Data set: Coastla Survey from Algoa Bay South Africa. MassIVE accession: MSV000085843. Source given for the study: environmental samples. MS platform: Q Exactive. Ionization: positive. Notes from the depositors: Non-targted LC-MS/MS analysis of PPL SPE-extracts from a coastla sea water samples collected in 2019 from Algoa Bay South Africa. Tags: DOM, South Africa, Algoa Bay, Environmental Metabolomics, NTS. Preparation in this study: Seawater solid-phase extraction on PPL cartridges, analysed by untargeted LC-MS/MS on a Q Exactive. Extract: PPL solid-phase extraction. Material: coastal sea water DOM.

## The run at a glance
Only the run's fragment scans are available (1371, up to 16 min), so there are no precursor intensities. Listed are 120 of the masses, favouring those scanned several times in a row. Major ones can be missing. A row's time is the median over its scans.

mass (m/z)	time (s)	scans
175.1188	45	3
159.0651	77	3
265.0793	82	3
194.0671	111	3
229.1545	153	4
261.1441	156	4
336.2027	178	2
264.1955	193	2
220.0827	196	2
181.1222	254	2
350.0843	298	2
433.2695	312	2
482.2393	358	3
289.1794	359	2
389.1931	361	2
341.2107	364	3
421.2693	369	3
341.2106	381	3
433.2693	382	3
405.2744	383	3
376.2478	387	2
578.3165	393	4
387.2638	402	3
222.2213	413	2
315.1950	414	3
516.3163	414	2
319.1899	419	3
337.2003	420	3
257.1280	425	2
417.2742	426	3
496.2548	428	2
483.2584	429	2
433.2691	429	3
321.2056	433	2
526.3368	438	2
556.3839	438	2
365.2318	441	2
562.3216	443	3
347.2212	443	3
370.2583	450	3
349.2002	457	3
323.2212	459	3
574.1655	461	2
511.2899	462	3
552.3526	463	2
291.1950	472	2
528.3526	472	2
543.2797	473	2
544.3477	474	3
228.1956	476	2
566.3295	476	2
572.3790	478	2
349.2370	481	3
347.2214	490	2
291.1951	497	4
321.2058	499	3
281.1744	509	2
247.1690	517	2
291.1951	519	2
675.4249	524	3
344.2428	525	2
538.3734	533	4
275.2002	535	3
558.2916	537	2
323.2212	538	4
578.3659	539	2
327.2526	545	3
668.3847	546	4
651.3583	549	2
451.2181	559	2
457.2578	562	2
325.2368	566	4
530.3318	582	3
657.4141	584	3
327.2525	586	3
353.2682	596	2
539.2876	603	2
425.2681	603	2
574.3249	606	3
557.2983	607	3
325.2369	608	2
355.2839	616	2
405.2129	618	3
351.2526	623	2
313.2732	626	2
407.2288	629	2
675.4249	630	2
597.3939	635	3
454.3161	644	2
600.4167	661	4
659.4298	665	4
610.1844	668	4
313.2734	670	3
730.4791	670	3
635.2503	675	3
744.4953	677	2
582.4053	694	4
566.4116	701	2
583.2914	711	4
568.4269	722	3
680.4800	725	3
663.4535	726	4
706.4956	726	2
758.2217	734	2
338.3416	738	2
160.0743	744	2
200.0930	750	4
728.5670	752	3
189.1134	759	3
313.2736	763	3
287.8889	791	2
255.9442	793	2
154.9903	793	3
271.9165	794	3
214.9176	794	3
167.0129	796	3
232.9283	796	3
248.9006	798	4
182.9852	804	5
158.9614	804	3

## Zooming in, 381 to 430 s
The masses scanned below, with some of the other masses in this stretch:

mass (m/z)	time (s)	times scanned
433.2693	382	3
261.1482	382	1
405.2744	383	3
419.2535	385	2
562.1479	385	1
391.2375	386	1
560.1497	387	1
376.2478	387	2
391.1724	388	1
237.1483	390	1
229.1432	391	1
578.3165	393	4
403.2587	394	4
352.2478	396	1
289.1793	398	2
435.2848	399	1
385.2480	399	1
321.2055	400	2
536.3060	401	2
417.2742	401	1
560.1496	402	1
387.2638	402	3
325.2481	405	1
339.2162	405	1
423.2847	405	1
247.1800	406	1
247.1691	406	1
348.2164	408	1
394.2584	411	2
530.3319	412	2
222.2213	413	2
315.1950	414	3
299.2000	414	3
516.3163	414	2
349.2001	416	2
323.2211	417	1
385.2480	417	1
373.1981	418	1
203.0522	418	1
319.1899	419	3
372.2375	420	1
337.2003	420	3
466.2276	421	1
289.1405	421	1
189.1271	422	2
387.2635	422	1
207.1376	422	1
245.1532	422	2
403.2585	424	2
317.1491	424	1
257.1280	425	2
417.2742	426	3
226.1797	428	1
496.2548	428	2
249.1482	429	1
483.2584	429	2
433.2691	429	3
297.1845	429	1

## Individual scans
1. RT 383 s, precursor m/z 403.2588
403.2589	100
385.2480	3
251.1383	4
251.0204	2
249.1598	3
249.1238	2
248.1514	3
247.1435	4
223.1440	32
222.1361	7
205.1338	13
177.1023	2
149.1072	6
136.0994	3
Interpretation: C23H35N2O4+; most likely C23H34N2O4 as [M+H]+. No structure assigned. (p = 0.82).
Peak formulas, by exact mass: 403.2589: C23H35N2O4+ precursor; 385.2480: C23H33N2O3+ loss of H2O; 249.1598: C14H21N2O2+ loss of C9H14O2; 249.1238: C13H17N2O3+ loss of C10H18O; 247.1435: C14H19N2O2+ loss of C9H16O2; 223.1440: C12H19N2O2+ loss of C11H16O2; 222.1361: C12H18N2O2+•; 205.1338: C12H17N2O+ loss of C11H18O3; 177.1023: C10H13N2O+; 149.1072: C9H13N2+; 136.0994: C8H12N2+•

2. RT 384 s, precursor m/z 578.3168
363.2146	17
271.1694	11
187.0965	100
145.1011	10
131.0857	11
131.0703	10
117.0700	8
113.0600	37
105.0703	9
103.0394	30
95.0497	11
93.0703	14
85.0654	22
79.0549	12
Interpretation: Ion formula probably C27H48NO12+. The call may need more than this one scan. (p = 0.56).
Peak formulas, by exact mass: 271.1694: C18H23O2+; 187.0965: C9H15O4+; 145.1011: C11H13+; 131.0857: C10H11+; 131.0703: C6H11O3+; 117.0700: C9H9+; 113.0600: C6H9O2+; 105.0703: C8H9+; 103.0394: C4H7O3+; 95.0497: C6H7O+; 93.0703: C7H9+; 85.0654: C5H9O+; 79.0549: C6H7+

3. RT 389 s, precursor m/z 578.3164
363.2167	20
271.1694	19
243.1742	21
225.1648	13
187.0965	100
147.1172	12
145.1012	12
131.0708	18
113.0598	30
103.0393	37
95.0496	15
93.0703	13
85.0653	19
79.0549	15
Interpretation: Ranked ion formulas (unconfirmed): C27H48NO12+ 0.86. Top candidate: [M+NH4]+ of C27H44O12. Assuming C27H48NO12+: assigned ions: 271.1694 C18H23O2+, 243.1742 C17H23O+, 225.1648 C17H21+, 187.0965 C9H15O4+, 147.1172 C11H15+, 145.1012 C11H13+, 131.0708 C6H11O3+, 113.0598 C6H9O2+, 103.0393 C4H7O3+, 95.0496 C6H7O+, 93.0703 C7H9+, 85.0653 C5H9O+, 79.0549 C6H7+.

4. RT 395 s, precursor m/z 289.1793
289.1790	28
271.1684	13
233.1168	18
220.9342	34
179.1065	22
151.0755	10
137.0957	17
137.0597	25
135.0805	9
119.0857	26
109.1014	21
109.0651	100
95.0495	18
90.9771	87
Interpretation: The ion is C18H25O3+. (p = 1.00).
Peak formulas, by exact mass: 289.1790: C18H25O3+ precursor; 233.1168: C14H17O3+ loss of C4H8; 179.1065: C11H15O2+ loss of C7H10O; 151.0755: C9H11O2+ loss of C9H14O; 137.0957: C9H13O+ loss of C9H12O2; 137.0597: C8H9O2+ loss of C10H16O; 135.0805: C9H11O+ loss of C9H14O2; 119.0857: C9H11+ loss of C9H14O3; 109.1014: C8H13+ loss of C10H12O3; 109.0651: C7H9O+ loss of C11H16O2; 95.0495: C6H7O+ loss of C12H18O2

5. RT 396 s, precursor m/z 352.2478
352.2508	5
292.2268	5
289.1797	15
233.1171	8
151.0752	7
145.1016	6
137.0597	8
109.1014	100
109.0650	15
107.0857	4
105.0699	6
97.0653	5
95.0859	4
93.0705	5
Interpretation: C20H34NO4+; most likely C20H30O4 as [M+NH4]+. No structure assigned. (p = 0.94).
Peak formulas, by exact mass: 352.2508: C20H34NO4+ precursor; 292.2268: C18H30NO2+ loss of C2H4O2; 289.1797: C18H25O3+; 151.0752: C9H11O2+; 145.1016: C11H13+; 137.0597: C8H9O2+; 109.1014: C8H13+; 109.0650: C7H9O+; 107.0857: C8H11+; 105.0699: C8H9+; 97.0653: C6H9O+; 95.0859: C7H11+; 93.0705: C7H9+

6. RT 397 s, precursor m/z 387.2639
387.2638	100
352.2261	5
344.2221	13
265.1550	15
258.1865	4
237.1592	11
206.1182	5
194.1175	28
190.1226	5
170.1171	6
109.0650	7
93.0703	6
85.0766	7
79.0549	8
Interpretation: The ion is C23H35N2O3+. (p = 0.98).
Peak formulas, by exact mass: 387.2638: C23H35N2O3+ precursor; 344.2221: C21H30NO3+ loss of C2H5N; 265.1550: C14H21N2O3+ loss of C9H14; 258.1865: C17H24NO+ loss of C6H11NO2; 237.1592: C13H21N2O2+ loss of C10H14O; 206.1182: C12H16NO2+ loss of C11H19NO; 194.1175: C11H16NO2+ loss of C12H19NO; 190.1226: C12H16NO+ loss of C11H19NO2; 170.1171: C9H16NO2+; 109.0650: C7H9O+; 93.0703: C7H9+; 85.0766: C4H9N2+; 79.0549: C6H7+

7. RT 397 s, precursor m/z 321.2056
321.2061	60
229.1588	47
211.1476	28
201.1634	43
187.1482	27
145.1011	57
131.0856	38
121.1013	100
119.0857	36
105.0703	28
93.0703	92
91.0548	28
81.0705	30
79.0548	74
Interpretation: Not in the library, but it fragments like 7-hydroxy-10-(hydroxymethyl)-4,8,11,15-tetramethylbicyclo[11.2.0]pentadeca-4,8,14-trien-6-one (CC1=CC(=O)C(O)C(C)=CC(CO)C(C)CC2C=C(C)C2CC1) offset by +1.9793 = +O -CH2. Formula C19H28O4, [M+H]+. The formula is firmer than the structure.
Peak formulas, by exact mass: 321.2061: C19H29O4+ precursor; 229.1588: C16H21O+ loss of C3H8O3; 201.1634: C15H21+ loss of C4H8O4; 187.1482: C14H19+ loss of C5H10O4; 145.1011: C11H13+ loss of C8H16O4; 131.0856: C10H11+ loss of C9H18O4; 119.0857: C9H11+; 105.0703: C8H9+; 93.0703: C7H9+; 91.0548: C7H7+; 81.0705: C6H9+; 79.0548: C6H7+

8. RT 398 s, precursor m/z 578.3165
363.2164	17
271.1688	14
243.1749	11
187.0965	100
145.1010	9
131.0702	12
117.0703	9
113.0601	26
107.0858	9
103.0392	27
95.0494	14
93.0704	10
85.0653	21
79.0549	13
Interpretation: Ion formula probably C27H48NO12+. The call may need more than this one scan. (p = 0.53).
Peak formulas, by exact mass: 271.1688: C18H23O2+; 243.1749: C17H23O+; 187.0965: C9H15O4+; 145.1010: C11H13+; 131.0702: C6H11O3+; 117.0703: C9H9+; 113.0601: C6H9O2+; 107.0858: C8H11+; 103.0392: C4H7O3+; 95.0494: C6H7O+; 93.0704: C7H9+; 85.0653: C5H9O+; 79.0549: C6H7+

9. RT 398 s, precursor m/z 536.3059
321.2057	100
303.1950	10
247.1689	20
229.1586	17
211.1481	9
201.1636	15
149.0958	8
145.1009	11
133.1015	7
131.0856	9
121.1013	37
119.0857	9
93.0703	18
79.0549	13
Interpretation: C25H46NO11+; most likely C25H42O11 as [M+NH4]+. No structure assigned. (p = 0.96).
Peak formulas, by exact mass: 247.1689: C16H23O2+; 229.1586: C16H21O+; 211.1481: C16H19+; 201.1636: C15H21+; 149.0958: C10H13O+; 145.1009: C11H13+; 131.0856: C10H11+; 119.0857: C9H11+; 93.0703: C7H9+; 79.0549: C6H7+

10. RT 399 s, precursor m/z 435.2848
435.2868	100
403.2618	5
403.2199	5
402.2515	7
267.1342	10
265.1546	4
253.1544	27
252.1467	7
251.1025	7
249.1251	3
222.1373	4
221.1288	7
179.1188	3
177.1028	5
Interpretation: Ion formula probably C24H39N2O5+. (p = 0.61).
Peak formulas, by exact mass: 435.2868: C24H39N2O5+ precursor; 402.2515: C23H34N2O4+•; 267.1342: C13H19N2O4+ loss of C11H20O; 265.1546: C14H21N2O3+ loss of C10H18O2; 253.1544: C13H21N2O3+ loss of C11H18O2; 252.1467: C13H20N2O3+•; 251.1025: C12H15N2O4+ loss of C12H24O; 222.1373: C12H18N2O2+•; 221.1288: C12H17N2O2+; 179.1188: C10H15N2O+; 177.1028: C10H13N2O+

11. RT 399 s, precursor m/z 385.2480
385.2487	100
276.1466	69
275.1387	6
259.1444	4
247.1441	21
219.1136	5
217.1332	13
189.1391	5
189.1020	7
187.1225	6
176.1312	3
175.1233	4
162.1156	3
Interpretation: Ion formula probably C23H33N2O3+. (p = 0.61).
Peak formulas, by exact mass: 385.2487: C23H33N2O3+ precursor; 276.1466: C15H20N2O3+•; 275.1387: C15H19N2O3+ loss of C8H14; 259.1444: C15H19N2O2+ loss of C8H14O; 247.1441: C14H19N2O2+ loss of C9H14O; 219.1136: C12H15N2O2+ loss of C11H18O; 217.1332: C13H17N2O+ loss of C10H16O2; 189.1391: C12H17N2+ loss of C11H16O3; 189.1020: C11H13N2O+ loss of C12H20O2; 187.1225: C12H15N2+ loss of C11H18O3; 175.1233: C11H15N2+

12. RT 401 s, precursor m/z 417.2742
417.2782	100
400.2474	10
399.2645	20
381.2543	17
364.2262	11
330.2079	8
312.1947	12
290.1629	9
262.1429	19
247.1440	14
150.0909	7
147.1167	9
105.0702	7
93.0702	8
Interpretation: Losses from the precursor: H2O to 399.2645, 2 H2O to 381.2543. By mass alone: 147.1167 C11H15+, 105.0702 C8H9+, 93.0702 C7H9+.

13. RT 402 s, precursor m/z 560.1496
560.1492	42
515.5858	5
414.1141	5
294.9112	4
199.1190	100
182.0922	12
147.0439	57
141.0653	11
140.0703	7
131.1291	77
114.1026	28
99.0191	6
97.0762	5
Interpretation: By mass alone: 140.0703 C7H10NO2+, 131.1291 C5H15N4+, 114.1026 C5H12N3+, 99.0191 C3H3N2O2+.

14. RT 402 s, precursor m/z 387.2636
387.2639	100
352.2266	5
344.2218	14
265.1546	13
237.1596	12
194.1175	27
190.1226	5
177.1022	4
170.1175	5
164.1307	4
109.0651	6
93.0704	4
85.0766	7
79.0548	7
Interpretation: The ion is C23H35N2O3+. (p = 0.98).
Peak formulas, by exact mass: 387.2639: C23H35N2O3+ precursor; 352.2266: C23H30NO2+ loss of H2O + NH3; 344.2218: C21H30NO3+ loss of C2H5N; 265.1546: C14H21N2O3+ loss of C9H14; 237.1596: C13H21N2O2+ loss of C10H14O; 194.1175: C11H16NO2+ loss of C12H19NO; 190.1226: C12H16NO+ loss of C11H19NO2; 177.1022: C10H13N2O+; 170.1175: C9H16NO2+; 164.1307: C10H16N2+•; 109.0651: C7H9O+; 93.0704: C7H9+; 85.0766: C4H9N2+; 79.0548: C6H7+

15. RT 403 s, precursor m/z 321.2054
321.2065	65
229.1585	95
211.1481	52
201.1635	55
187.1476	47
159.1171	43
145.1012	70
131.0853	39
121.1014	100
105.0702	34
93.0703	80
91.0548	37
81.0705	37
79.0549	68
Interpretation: The ion is C19H29O4+. (p = 1.00).
Peak formulas, by exact mass: 321.2065: C19H29O4+ precursor; 229.1585: C16H21O+ loss of C3H8O3; 211.1481: C16H19+; 201.1635: C15H21+ loss of C4H8O4; 187.1476: C14H19+ loss of C5H10O4; 159.1171: C12H15+ loss of C7H14O4; 145.1012: C11H13+ loss of C8H16O4; 131.0853: C10H11+ loss of C9H18O4; 105.0702: C8H9+; 93.0703: C7H9+; 91.0548: C7H7+; 81.0705: C6H9+; 79.0549: C6H7+

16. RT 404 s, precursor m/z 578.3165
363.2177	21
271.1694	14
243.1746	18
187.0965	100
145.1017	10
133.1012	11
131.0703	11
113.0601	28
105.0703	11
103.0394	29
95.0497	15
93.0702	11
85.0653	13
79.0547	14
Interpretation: Ion formula probably C27H48NO12+. The call may need more than this one scan. (p = 0.55).
Peak formulas, by exact mass: 271.1694: C18H23O2+; 243.1746: C17H23O+; 187.0965: C9H15O4+; 145.1017: C11H13+; 131.0703: C6H11O3+; 113.0601: C6H9O2+; 105.0703: C8H9+; 103.0394: C4H7O3+; 95.0497: C6H7O+; 93.0702: C7H9+; 85.0653: C5H9O+; 79.0547: C6H7+

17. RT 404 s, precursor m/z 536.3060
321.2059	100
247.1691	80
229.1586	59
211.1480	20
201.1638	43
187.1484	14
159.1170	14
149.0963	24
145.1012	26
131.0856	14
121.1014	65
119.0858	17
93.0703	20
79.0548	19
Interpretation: C25H46NO11+; most likely C25H42O11 as [M+NH4]+. No structure assigned. (p = 0.96).
Peak formulas, by exact mass: 247.1691: C16H23O2+; 229.1586: C16H21O+; 211.1480: C16H19+; 201.1638: C15H21+; 187.1484: C14H19+; 159.1170: C12H15+; 149.0963: C10H13O+; 145.1012: C11H13+; 131.0856: C10H11+; 119.0858: C9H11+; 93.0703: C7H9+; 79.0548: C6H7+

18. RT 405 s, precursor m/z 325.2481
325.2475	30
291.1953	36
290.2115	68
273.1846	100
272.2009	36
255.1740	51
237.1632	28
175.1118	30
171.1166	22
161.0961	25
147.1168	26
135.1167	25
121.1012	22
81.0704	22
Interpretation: Ion formula probably C18H33N2O3+. The call may need more than this one scan. (p = 0.63).
Peak formulas, by exact mass: 325.2475: C18H33N2O3+ precursor; 290.2115: C18H28NO2+ loss of H2O + NH3; 272.2009: C18H26NO+ loss of 2 H2O + NH3; 175.1118: C12H15O+; 171.1166: C13H15+; 161.0961: C11H13O+; 147.1168: C11H15+ loss of C7H18N2O3; 135.1167: C10H15+ loss of C8H18N2O3; 81.0704: C6H9+

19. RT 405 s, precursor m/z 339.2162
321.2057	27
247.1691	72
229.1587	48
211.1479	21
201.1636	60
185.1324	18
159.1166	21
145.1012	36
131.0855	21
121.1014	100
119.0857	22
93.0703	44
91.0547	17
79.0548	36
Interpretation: The ion is C19H31O5+. (p = 1.00).
Peak formulas, by exact mass: 321.2057: C19H29O4+ loss of H2O; 247.1691: C16H23O2+ loss of C3H8O3; 229.1587: C16H21O+; 211.1479: C16H19+; 201.1636: C15H21+ loss of C4H10O5; 185.1324: C14H17+; 159.1166: C12H15+ loss of C7H16O5; 145.1012: C11H13+ loss of C8H18O5; 131.0855: C10H11+; 119.0857: C9H11+; 93.0703: C7H9+; 91.0547: C7H7+; 79.0548: C6H7+

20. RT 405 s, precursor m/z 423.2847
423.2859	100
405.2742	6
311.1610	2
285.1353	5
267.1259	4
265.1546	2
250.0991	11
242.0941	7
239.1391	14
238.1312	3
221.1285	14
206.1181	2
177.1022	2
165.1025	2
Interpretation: Ion formula probably C23H39N2O5+. (p = 0.72).
Peak formulas, by exact mass: 423.2859: C23H39N2O5+ precursor; 405.2742: C23H37N2O4+ loss of H2O; 311.1610: C15H23N2O5+ loss of C8H16; 265.1546: C14H21N2O3+ loss of C9H18O2; 239.1391: C12H19N2O3+ loss of C11H20O2; 238.1312: C12H18N2O3+•; 221.1285: C12H17N2O2+; 206.1181: C12H16NO2+; 177.1022: C10H13N2O+; 165.1025: C9H13N2O+

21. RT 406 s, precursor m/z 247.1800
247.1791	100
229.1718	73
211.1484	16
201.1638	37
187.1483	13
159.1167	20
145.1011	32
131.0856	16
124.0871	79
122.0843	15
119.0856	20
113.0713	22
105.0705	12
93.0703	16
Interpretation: By mass alone: 159.1167 C12H15+, 145.1011 C11H13+, 131.0856 C10H11+, 119.0856 C9H11+, 113.0713 C5H9N2O+, 105.0705 C8H9+, 93.0703 C7H9+.

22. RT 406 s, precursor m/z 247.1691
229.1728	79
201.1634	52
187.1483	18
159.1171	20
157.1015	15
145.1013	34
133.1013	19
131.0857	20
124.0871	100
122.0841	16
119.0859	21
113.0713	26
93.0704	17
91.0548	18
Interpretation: Possibly a dimer of the ion at 124.0871. Losses from the precursor: CH2O2 to 201.1634, C2H4O2 to 187.1483. By mass alone: 159.1171 C12H15+, 157.1015 C12H13+, 145.1013 C11H13+, 131.0857 C10H11+, 119.0859 C9H11+, 93.0704 C7H9+, 91.0548 C7H7+. Possible markers: 91.0548 (benzyl or tropylium).

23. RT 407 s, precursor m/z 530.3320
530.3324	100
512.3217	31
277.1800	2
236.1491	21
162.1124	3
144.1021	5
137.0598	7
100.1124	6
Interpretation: Ion formula probably C27H48NO9+. (p = 0.69).
Peak formulas, by exact mass: 530.3324: C27H48NO9+ precursor; 512.3217: C27H46NO8+ loss of H2O; 277.1800: C17H25O3+; 236.1491: C10H22NO5+; 162.1124: C7H16NO3+; 144.1021: C7H14NO2+; 137.0598: C8H9O2+; 100.1124: C6H14N+

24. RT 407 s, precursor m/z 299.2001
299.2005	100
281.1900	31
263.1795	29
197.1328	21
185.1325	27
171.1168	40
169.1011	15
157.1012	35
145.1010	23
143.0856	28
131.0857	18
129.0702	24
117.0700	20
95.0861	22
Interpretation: The ion is C20H27O2+. (p = 1.00).
Peak formulas, by exact mass: 299.2005: C20H27O2+ precursor; 281.1900: C20H25O+ loss of H2O; 263.1795: C20H23+ loss of 2 H2O; 197.1328: C15H17+ loss of C5H10O2; 185.1325: C14H17+ loss of C6H10O2; 171.1168: C13H15+ loss of C7H12O2; 169.1011: C13H13+ loss of C7H14O2; 157.1012: C12H13+ loss of C8H14O2; 145.1010: C11H13+ loss of C9H14O2; 143.0856: C11H11+ loss of C9H16O2; 131.0857: C10H11+ loss of C10H16O2; 129.0702: C10H9+ loss of C10H18O2; 117.0700: C9H9+ loss of C11H18O2; 95.0861: C7H11+

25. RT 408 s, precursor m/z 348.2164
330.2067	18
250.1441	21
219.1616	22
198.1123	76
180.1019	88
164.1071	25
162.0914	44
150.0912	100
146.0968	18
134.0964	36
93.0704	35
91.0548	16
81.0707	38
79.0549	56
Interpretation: The ion is C20H30NO4+. (p = 1.00).
Peak formulas, by exact mass: 330.2067: C20H28NO3+ loss of H2O; 250.1441: C14H20NO3+ loss of C6H10O; 219.1616: C14H21NO+•; 198.1123: C10H16NO3+ loss of C10H14O; 180.1019: C10H14NO2+ loss of C10H16O2; 164.1071: C10H14NO+ loss of C10H16O3; 162.0914: C10H12NO+ loss of C10H18O3; 150.0912: C9H12NO+ loss of C11H18O3; 146.0968: C10H12N+; 134.0964: C9H12N+; 93.0704: C7H9+; 91.0548: C7H7+; 81.0707: C6H9+; 79.0549: C6H7+

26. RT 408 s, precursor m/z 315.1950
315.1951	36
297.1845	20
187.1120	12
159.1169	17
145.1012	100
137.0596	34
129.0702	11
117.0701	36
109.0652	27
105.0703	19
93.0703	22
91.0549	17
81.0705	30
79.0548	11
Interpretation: The ion is C20H27O3+. (p = 1.00).
Peak formulas, by exact mass: 315.1951: C20H27O3+ precursor; 297.1845: C20H25O2+ loss of H2O; 187.1120: C13H15O+ loss of C7H12O2; 159.1169: C12H15+ loss of C8H12O3; 145.1012: C11H13+ loss of C9H14O3; 137.0596: C8H9O2+ loss of C12H18O; 129.0702: C10H9+ loss of C10H18O3; 117.0701: C9H9+ loss of C11H18O3; 109.0652: C7H9O+; 105.0703: C8H9+; 93.0703: C7H9+; 91.0549: C7H7+; 81.0705: C6H9+; 79.0548: C6H7+

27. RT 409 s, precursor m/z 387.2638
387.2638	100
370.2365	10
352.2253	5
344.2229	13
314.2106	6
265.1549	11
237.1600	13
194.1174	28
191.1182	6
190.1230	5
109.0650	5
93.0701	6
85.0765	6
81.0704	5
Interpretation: The ion is C23H35N2O3+. (p = 0.98).
Peak formulas, by exact mass: 387.2638: C23H35N2O3+ precursor; 344.2229: C21H30NO3+ loss of C2H5N; 265.1549: C14H21N2O3+ loss of C9H14; 237.1600: C13H21N2O2+ loss of C10H14O; 194.1174: C11H16NO2+ loss of C12H19NO; 191.1182: C11H15N2O+ loss of C12H20O2; 190.1230: C12H16NO+ loss of C11H19NO2; 109.0650: C7H9O+; 93.0701: C7H9+; 85.0765: C4H9N2+; 81.0704: C6H9+

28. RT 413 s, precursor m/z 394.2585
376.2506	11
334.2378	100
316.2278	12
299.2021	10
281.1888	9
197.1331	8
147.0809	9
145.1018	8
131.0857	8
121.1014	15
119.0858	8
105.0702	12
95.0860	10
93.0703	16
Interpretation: The ion is C22H36NO5+. (p = 0.99).
Peak formulas, by exact mass: 334.2378: C20H32NO3+ loss of C2H4O2; 316.2278: C20H30NO2+ loss of C2H6O3; 197.1331: C15H17+; 147.0809: C10H11O+; 145.1018: C11H13+; 131.0857: C10H11+; 119.0858: C9H11+; 105.0702: C8H9+; 95.0860: C7H11+; 93.0703: C7H9+

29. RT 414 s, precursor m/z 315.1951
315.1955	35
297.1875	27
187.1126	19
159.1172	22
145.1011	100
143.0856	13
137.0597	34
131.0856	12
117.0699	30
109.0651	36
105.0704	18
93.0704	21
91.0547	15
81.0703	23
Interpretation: The ion is C20H27O3+. (p = 0.99).
Peak formulas, by exact mass: 315.1955: C20H27O3+ precursor; 187.1126: C13H15O+ loss of C7H12O2; 159.1172: C12H15+ loss of C8H12O3; 145.1011: C11H13+ loss of C9H14O3; 143.0856: C11H11+ loss of C9H16O3; 137.0597: C8H9O2+ loss of C12H18O; 131.0856: C10H11+ loss of C10H16O3; 117.0699: C9H9+ loss of C11H18O3; 109.0651: C7H9O+; 105.0704: C8H9+; 93.0704: C7H9+; 91.0547: C7H7+; 81.0703: C6H9+

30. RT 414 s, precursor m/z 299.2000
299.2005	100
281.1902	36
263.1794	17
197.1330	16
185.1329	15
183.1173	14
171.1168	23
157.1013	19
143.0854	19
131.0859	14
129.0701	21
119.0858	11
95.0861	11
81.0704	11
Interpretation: The ion is C20H27O2+. (p = 1.00).
Peak formulas, by exact mass: 299.2005: C20H27O2+ precursor; 281.1902: C20H25O+ loss of H2O; 263.1794: C20H23+ loss of 2 H2O; 197.1330: C15H17+ loss of C5H10O2; 185.1329: C14H17+ loss of C6H10O2; 183.1173: C14H15+ loss of C6H12O2; 171.1168: C13H15+ loss of C7H12O2; 157.1013: C12H13+ loss of C8H14O2; 143.0854: C11H11+ loss of C9H16O2; 131.0859: C10H11+ loss of C10H16O2; 129.0701: C10H9+ loss of C10H18O2; 119.0858: C9H11+ loss of C11H16O2; 95.0861: C7H11+; 81.0704: C6H9+

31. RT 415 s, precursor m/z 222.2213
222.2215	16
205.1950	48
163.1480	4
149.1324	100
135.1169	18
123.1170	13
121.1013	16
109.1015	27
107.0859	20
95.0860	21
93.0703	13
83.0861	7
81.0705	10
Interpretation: The ion is C15H28N+. (p = 1.00).
Peak formulas, by exact mass: 222.2215: C15H28N+ precursor; 205.1950: C15H25+ loss of NH3; 149.1324: C11H17+ loss of C4H11N; 135.1169: C10H15+ loss of C5H13N; 123.1170: C9H15+ loss of C6H13N; 109.1015: C8H13+ loss of C7H15N; 107.0859: C8H11+ loss of C7H17N; 95.0860: C7H11+ loss of C8H17N; 93.0703: C7H9+ loss of C8H19N; 83.0861: C6H11+ loss of C9H17N; 81.0705: C6H9+ loss of C9H19N

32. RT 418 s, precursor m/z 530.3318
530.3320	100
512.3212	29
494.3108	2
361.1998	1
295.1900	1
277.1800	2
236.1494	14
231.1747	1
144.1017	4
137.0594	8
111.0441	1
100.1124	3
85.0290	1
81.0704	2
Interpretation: Ion formula probably C27H48NO9+. (p = 0.69).
Peak formulas, by exact mass: 530.3320: C27H48NO9+ precursor; 512.3212: C27H46NO8+ loss of H2O; 494.3108: C27H44NO7+ loss of 2 H2O; 295.1900: C17H27O4+; 277.1800: C17H25O3+; 236.1494: C10H22NO5+; 231.1747: C16H23O+; 144.1017: C7H14NO2+; 137.0594: C8H9O2+; 111.0441: C6H7O2+; 100.1124: C6H14N+; 81.0704: C6H9+

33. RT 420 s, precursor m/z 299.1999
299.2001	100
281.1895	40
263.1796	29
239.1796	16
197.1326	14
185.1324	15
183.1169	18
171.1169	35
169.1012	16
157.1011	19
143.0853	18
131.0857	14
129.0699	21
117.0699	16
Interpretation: The ion is C20H27O2+. (p = 1.00).
Peak formulas, by exact mass: 299.2001: C20H27O2+ precursor; 281.1895: C20H25O+ loss of H2O; 263.1796: C20H23+ loss of 2 H2O; 239.1796: C18H23+ loss of C2H4O2; 197.1326: C15H17+ loss of C5H10O2; 185.1324: C14H17+ loss of C6H10O2; 183.1169: C14H15+ loss of C6H12O2; 171.1169: C13H15+ loss of C7H12O2; 169.1012: C13H13+ loss of C7H14O2; 157.1011: C12H13+ loss of C8H14O2; 143.0853: C11H11+ loss of C9H16O2; 131.0857: C10H11+ loss of C10H16O2; 129.0699: C10H9+ loss of C10H18O2; 117.0699: C9H9+ loss of C11H18O2

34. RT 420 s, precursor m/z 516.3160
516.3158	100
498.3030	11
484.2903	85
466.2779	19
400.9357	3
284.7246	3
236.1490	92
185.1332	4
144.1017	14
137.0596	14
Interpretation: Formula only (level 4): C26H45NO9, [M+H]+.
Peak formulas, by exact mass: 516.3158: C26H46NO9+ precursor; 484.2903: C25H42NO8+ loss of CH4O; 236.1490: C10H22NO5+; 144.1017: C7H14NO2+; 137.0596: C8H9O2+

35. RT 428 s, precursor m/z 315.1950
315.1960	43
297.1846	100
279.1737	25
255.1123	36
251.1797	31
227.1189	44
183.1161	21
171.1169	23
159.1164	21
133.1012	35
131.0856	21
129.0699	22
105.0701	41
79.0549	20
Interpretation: The ion is C20H27O3+. (p = 1.00).
Peak formulas, by exact mass: 315.1960: C20H27O3+ precursor; 297.1846: C20H25O2+ loss of H2O; 251.1797: C19H23+ loss of CH2O2 + H2O; 171.1169: C13H15+ loss of C7H12O3; 159.1164: C12H15+ loss of C8H12O3; 131.0856: C10H11+ loss of C10H16O3; 129.0699: C10H9+ loss of C10H18O3; 105.0701: C8H9+; 79.0549: C6H7+

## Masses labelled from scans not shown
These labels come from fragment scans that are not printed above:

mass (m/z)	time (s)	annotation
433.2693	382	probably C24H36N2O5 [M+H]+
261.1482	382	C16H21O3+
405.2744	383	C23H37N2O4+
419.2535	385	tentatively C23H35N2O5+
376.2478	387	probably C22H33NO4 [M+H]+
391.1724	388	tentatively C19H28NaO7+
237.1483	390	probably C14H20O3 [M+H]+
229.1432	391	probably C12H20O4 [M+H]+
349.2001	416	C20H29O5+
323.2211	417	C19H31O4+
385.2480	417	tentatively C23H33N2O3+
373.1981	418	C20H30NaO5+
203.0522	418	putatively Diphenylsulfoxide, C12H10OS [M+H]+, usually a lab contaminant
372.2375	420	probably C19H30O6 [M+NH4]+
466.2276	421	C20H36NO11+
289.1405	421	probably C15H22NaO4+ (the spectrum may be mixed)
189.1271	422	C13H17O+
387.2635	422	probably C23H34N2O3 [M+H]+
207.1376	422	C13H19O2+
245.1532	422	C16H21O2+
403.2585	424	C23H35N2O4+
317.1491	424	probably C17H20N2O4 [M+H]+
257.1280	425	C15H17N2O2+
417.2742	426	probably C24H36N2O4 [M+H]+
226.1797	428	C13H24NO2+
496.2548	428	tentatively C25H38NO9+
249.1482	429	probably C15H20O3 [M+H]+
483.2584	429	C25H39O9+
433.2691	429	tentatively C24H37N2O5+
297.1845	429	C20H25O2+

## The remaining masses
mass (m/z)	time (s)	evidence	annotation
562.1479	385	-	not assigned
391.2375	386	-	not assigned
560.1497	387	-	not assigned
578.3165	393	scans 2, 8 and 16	tentatively C27H48NO12+
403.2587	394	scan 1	probably C23H34N2O4 [M+H]+
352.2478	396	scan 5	probably C20H30O4 [M+NH4]+
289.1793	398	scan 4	C18H25O3+
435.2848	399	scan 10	tentatively C24H39N2O5+
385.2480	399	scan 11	tentatively C23H33N2O3+
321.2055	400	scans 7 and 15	probably C19H28O4 [M+H]+
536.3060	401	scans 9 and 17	probably C25H42O11 [M+NH4]+
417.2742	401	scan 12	not assigned
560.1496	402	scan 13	not assigned
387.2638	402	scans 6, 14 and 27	C23H35N2O3+
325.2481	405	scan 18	tentatively C18H33N2O3+
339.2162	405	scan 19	C19H31O5+
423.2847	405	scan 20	tentatively C23H39N2O5+
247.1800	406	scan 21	not assigned
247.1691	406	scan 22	not assigned
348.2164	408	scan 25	C20H30NO4+
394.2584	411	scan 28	C22H36NO5+
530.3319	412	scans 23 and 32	tentatively C27H48NO9+
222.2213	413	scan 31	C15H28N+
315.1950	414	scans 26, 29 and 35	C20H27O3+
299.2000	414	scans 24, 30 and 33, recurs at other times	C20H27O2+ (perhaps background, or a peak's tail)
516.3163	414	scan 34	probably C26H45NO9 [M+H]+
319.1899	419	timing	probably [M+H-2H2O]+ of the molecule that gives 372.2375 (C19H30O6)
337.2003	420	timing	probably [M+H-H2O]+ of the molecule that gives 372.2375 (C19H30O6)

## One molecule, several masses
- At 420 s, 3 masses probably come from one molecule, C19H30O6: 372.2375 [M+NH4]+, 337.2003 [M+H-H2O]+ and 319.1899 [M+H-2H2O]+.